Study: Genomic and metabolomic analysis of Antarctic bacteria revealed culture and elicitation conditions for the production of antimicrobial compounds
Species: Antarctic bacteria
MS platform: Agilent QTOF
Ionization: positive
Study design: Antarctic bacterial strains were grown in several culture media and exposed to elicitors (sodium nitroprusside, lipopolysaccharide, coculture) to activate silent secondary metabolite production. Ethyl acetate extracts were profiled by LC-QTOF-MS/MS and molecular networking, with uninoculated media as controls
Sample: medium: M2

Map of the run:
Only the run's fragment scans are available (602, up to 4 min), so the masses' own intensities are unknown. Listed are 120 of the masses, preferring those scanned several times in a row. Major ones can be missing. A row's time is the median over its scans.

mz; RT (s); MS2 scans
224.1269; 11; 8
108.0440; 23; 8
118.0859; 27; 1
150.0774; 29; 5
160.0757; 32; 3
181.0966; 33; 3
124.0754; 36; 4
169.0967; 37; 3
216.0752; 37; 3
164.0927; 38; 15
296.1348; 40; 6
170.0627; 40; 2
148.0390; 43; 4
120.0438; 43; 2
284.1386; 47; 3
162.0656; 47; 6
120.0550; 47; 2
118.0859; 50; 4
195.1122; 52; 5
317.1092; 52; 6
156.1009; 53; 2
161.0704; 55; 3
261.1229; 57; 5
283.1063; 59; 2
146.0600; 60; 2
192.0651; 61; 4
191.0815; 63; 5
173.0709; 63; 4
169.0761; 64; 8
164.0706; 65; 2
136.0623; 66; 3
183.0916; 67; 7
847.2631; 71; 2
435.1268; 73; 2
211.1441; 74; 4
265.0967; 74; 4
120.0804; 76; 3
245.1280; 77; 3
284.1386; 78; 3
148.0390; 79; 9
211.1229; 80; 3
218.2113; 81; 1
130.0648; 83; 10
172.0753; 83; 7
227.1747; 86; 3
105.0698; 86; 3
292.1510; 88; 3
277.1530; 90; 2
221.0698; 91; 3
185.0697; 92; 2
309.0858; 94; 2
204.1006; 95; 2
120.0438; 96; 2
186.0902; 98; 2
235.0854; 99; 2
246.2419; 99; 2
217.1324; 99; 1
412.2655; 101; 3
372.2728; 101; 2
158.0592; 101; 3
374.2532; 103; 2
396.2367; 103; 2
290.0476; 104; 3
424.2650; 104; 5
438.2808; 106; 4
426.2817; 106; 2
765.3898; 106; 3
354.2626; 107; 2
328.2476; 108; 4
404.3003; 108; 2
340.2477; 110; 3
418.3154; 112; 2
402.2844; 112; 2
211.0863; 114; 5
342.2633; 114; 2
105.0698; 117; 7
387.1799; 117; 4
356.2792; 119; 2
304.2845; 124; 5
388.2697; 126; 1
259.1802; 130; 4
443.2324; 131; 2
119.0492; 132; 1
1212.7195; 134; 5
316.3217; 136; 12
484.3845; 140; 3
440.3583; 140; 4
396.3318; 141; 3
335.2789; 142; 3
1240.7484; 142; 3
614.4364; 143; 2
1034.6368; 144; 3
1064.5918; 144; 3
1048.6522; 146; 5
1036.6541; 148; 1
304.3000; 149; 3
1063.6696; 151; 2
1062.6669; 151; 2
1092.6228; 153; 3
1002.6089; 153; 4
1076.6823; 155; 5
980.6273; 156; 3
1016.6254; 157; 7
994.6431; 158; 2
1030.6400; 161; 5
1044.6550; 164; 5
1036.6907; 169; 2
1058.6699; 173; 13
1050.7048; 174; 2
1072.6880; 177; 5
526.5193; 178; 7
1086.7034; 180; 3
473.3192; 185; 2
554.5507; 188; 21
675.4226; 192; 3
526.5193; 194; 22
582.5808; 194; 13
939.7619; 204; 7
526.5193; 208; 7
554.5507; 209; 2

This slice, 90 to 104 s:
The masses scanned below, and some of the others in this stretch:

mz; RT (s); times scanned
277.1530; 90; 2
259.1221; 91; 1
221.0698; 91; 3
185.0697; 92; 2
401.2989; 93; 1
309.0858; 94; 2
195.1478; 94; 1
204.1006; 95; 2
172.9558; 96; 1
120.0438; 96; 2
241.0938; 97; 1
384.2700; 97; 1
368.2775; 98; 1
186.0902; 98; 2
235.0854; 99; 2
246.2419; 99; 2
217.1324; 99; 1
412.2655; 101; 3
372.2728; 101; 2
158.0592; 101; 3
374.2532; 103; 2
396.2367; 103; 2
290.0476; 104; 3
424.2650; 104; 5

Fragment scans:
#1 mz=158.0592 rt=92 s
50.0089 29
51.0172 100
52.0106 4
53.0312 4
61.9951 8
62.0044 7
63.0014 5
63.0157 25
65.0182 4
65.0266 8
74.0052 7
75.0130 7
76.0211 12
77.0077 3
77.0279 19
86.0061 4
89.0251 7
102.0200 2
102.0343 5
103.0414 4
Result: Best ion formula, uncertain: C10H8NO+. A better scan would help confirm this. Much of the strong signal is not assigned to this ion.

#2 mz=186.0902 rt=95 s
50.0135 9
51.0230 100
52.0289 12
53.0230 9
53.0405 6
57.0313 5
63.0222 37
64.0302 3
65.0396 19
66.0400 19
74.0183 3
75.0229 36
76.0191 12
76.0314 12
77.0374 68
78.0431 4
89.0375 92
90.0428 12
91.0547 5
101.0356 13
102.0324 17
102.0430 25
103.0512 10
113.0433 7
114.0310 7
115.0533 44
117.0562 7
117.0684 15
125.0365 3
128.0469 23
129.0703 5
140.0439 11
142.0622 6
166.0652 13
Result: Composition C12H12NO+; not identified further. Estimated probability 1.00.
Annotated peaks: 129.0703 = C10H9+ (C2H3NO lost) | 117.0684 = C9H9+ (C3H3NO lost) | 115.0533 = C9H7+ (C3H5NO lost) | 102.0324 = C7H4N+ (C5H8O lost) | 91.0547 = C7H7+ (C5H5NO lost) | 89.0375 = C7H5+ (C5H7NO lost) | 77.0374 = C6H5+ (C6H7NO lost) | 65.0396 = C5H5+ (C7H7NO lost) | 63.0222 = C5H3+ (C7H9NO lost) | 51.0230 = C4H3+ (C8H9NO lost)

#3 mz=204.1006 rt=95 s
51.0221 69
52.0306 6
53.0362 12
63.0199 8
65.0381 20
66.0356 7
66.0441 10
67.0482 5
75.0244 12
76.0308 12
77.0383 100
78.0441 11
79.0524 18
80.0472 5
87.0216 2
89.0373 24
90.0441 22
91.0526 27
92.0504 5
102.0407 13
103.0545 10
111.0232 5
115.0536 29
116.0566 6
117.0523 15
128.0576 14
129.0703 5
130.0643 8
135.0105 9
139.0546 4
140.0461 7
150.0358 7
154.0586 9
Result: Composition C12H14NO2+; not identified further. Estimated probability 0.93.
Annotated peaks: 130.0643 = C9H8N+ (C3H6O2 lost) | 129.0703 = C10H9+ (C2H5NO2 lost) | 115.0536 = C9H7+ (C3H7NO2 lost) | 103.0545 = C8H7+ (C4H7NO2 lost) | 91.0526 = C7H7+ (C5H7NO2 lost) | 89.0373 = C7H5+ (C5H9NO2 lost) | 79.0524 = C6H7+ (C6H7NO2 lost) | 77.0383 = C6H5+ (C6H9NO2 lost) | 65.0381 = C5H5+ (C7H9NO2 lost) | 51.0221 = C4H3+ (C8H11NO2 lost)

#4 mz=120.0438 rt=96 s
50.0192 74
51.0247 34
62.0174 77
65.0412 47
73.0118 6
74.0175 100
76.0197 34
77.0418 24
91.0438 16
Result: Best ion formula, uncertain: C7H6NO+. Much of the strong signal is not assigned to this ion.

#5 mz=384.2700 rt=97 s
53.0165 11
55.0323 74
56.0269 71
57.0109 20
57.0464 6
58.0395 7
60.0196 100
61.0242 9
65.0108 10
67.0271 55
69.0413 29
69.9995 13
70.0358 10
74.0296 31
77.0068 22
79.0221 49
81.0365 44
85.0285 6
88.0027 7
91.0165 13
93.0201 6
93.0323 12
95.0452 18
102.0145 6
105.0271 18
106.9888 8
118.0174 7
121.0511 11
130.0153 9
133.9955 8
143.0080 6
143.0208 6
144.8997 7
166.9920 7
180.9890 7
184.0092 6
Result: Low-mass fragments fit 85.0285 C4H5O2+.

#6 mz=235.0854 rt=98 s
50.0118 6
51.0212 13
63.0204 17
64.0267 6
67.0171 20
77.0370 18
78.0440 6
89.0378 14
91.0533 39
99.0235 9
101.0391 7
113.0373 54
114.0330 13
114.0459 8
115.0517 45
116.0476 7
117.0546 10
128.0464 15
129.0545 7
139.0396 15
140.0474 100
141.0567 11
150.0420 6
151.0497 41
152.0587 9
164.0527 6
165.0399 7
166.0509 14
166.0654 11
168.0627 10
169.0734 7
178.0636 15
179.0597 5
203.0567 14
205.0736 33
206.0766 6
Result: Likely formula C15H10N2O ([M+H]+, ion C15H11N2O+). Estimated probability 0.90.
Annotated peaks: 205.0736 = C14H9N2+ (CH2O lost) | 179.0597 = C12H7N2+ (C3H4O lost) | 178.0636 = C13H8N+ (C2H3NO lost) | 166.0654 = C12H8N+ (C3H3NO lost) | 140.0474 = C10H6N+ (C5H5NO lost) | 116.0476 = C8H6N+ (C7H5NO lost) | 113.0373 = C9H5+ (C6H6N2O lost) | 101.0391 = C8H5+ (C7H6N2O lost) | 91.0533 = C7H7+ (C8H4N2O lost) | 89.0378 = C7H5+ (C8H6N2O lost) | 77.0370 = C6H5+ (C9H6N2O lost) | 67.0171 = C4H3O+ (C11H8N2 lost) | 51.0212 = C4H3+ (C11H8N2O lost)
Possible structures for C15H10N2O [M+H]+ (probability): Cc1cc(=O)c2nccc3c4ccccc4n1c23: 17% | not listed: 83%

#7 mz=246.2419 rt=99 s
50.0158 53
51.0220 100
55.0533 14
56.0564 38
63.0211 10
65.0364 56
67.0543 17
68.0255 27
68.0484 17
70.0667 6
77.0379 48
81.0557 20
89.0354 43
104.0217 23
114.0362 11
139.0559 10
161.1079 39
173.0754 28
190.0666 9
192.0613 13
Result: Composition C14H32NO2+; not identified further. A better scan would help confirm this. Much of the strong signal is not assigned to this ion.

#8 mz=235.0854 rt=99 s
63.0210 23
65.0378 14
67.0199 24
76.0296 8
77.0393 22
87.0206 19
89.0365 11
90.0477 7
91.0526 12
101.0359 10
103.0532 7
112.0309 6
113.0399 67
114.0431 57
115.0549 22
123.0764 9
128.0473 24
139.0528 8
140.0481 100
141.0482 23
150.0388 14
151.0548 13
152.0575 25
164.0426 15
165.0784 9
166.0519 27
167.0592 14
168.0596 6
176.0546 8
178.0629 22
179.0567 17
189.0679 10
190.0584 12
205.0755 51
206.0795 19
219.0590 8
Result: Composition C15H11N2O+; not identified further. A better scan would help confirm this.

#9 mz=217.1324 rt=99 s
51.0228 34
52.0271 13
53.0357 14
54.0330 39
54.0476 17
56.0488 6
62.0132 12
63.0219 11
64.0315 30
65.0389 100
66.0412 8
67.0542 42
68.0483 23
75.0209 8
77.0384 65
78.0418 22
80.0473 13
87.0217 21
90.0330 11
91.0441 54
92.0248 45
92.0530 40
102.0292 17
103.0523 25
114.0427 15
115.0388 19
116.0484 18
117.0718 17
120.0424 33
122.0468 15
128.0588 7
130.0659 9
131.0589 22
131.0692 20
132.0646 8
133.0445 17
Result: Low-mass fragments fit 67.0542 C5H7+, 65.0389 C5H5+, 56.0488 C3H6N+, 54.0330 C3H4N+.

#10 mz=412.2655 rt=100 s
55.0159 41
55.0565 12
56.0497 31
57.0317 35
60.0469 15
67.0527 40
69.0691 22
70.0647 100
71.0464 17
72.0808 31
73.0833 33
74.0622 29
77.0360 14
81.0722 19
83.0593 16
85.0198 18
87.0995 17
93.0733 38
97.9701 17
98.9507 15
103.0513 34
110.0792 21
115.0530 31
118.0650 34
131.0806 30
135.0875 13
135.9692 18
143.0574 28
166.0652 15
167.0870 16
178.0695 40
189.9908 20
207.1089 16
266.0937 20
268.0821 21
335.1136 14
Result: Low-mass fragments fit 118.0650 C8H8N+, 72.0808 C4H10N+, 70.0647 C4H8N+, 69.0691 C5H9+, 57.0317 C3H5O+, 56.0497 C3H6N+. Possible markers: 70.0647 (proline immonium).

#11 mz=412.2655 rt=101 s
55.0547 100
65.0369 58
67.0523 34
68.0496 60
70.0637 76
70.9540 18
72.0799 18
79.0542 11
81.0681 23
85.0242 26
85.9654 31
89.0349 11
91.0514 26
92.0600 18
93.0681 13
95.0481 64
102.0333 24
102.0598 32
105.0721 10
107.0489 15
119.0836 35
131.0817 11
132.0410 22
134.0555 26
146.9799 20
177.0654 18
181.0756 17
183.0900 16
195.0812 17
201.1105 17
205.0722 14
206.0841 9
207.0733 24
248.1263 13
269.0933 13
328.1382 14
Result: Low-mass fragments fit 79.0542 C6H7+, 72.0799 C4H10N+, 70.0637 C4H8N+, 68.0496 C4H6N+, 55.0547 C4H7+. Possible markers: 70.0637 (proline immonium). Ranked ion formulas (unconfirmed): C20H39NNaO6+, score 0.10.

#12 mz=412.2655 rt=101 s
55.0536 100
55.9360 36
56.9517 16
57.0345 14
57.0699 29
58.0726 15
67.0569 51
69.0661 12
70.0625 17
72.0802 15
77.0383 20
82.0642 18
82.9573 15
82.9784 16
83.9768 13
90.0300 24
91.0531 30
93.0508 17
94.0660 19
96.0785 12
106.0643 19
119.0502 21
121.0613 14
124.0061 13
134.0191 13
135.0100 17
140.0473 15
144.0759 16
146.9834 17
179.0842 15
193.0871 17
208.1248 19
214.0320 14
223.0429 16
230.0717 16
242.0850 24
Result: Low-mass fragments fit 94.0660 C6H8N+, 72.0802 C4H10N+, 57.0699 C4H9+, 57.0345 C3H5O+, 55.0536 C4H7+.

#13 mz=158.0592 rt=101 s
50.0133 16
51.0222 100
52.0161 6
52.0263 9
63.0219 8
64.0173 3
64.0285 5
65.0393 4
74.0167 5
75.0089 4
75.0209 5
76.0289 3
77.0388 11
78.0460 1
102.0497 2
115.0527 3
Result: Composition C10H8NO+; not identified further. Estimated probability 0.92.
Annotated peaks: 77.0388 = C6H5+ (C4H3NO lost) | 63.0219 = C5H3+ (C5H5NO lost) | 51.0222 = C4H3+ (C6H5NO lost)

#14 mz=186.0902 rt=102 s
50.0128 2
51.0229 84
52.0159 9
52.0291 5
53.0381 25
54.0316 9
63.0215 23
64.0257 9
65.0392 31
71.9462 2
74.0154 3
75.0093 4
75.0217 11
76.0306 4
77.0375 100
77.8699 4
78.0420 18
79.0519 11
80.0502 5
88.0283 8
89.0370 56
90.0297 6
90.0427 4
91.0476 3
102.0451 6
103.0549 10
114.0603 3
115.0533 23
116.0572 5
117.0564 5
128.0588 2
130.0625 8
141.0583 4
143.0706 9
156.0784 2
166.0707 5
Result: Composition C12H12NO+; not identified further. Estimated probability 1.00.
Annotated peaks: 115.0533 = C9H7+ (C3H5NO lost) | 103.0549 = C8H7+ (C4H5NO lost) | 89.0370 = C7H5+ (C5H7NO lost) | 80.0502 = C5H6N+ (C7H6O lost) | 77.0375 = C6H5+ (C6H7NO lost) | 65.0392 = C5H5+ (C7H7NO lost) | 63.0215 = C5H3+ (C7H9NO lost) | 53.0381 = C4H5+ (C8H7NO lost) | 51.0229 = C4H3+ (C8H9NO lost)

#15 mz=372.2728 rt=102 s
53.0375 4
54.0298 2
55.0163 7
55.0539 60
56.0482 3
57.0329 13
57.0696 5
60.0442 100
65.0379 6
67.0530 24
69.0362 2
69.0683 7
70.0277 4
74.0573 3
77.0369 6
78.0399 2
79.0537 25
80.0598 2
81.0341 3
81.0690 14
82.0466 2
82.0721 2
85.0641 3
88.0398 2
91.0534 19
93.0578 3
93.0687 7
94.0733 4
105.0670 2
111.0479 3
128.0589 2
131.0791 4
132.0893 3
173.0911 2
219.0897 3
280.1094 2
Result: Best ion formula, uncertain: C20H38NO5+. Estimated probability 0.80.
Annotated peaks: 93.0687 = C7H9+ | 91.0534 = C7H7+ | 81.0690 = C6H9+ | 79.0537 = C6H7+ | 77.0369 = C6H5+ | 69.0683 = C5H9+ | 67.0530 = C5H7+ | 65.0379 = C5H5+ | 60.0442 = C2H6NO+ | 57.0696 = C4H9+ | 57.0329 = C3H5O+ | 55.0539 = C4H7+ | 55.0163 = C3H3O+

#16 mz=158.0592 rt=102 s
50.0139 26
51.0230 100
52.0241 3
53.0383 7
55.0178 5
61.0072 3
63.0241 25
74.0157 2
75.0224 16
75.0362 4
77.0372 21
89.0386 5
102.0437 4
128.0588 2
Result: Composition C10H8NO+; not identified further. Estimated probability 0.92.
Annotated peaks: 89.0386 = C7H5+ (C3H3NO lost) | 77.0372 = C6H5+ (C4H3NO lost) | 63.0241 = C5H3+ (C5H5NO lost) | 55.0178 = C3H3O+ (C7H5N lost) | 53.0383 = C4H5+ (C6H3NO lost) | 51.0230 = C4H3+ (C6H5NO lost)

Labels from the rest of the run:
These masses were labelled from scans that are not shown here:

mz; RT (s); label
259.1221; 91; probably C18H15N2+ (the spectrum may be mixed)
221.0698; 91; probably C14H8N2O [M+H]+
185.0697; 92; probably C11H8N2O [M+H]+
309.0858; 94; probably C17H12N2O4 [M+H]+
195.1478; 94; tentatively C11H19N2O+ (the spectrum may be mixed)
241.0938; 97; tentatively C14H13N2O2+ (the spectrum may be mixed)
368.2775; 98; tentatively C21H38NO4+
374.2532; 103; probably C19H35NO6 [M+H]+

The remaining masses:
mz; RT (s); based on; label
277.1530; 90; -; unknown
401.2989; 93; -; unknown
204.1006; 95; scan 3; C12H14NO2+
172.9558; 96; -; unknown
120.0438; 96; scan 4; tentatively C7H6NO+ (the spectrum may be mixed)
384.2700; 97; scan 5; unknown
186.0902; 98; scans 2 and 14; C12H12NO+
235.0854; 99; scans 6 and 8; probably C15H10N2O [M+H]+
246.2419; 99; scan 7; probably C14H32NO2+ (the spectrum may be mixed)
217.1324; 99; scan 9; unknown
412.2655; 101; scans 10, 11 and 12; unknown
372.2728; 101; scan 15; tentatively C20H38NO5+
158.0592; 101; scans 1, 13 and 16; tentatively C10H8NO+ (the spectrum may be mixed)
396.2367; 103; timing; probably [M+Na]+ of the molecule that gives 374.2532 (C19H35NO6)
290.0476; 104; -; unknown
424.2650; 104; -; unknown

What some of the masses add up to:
- At 103 s, 2 masses probably come from one molecule, C19H35NO6: 374.2532 [M+H]+ and 396.2367 [M+Na]+.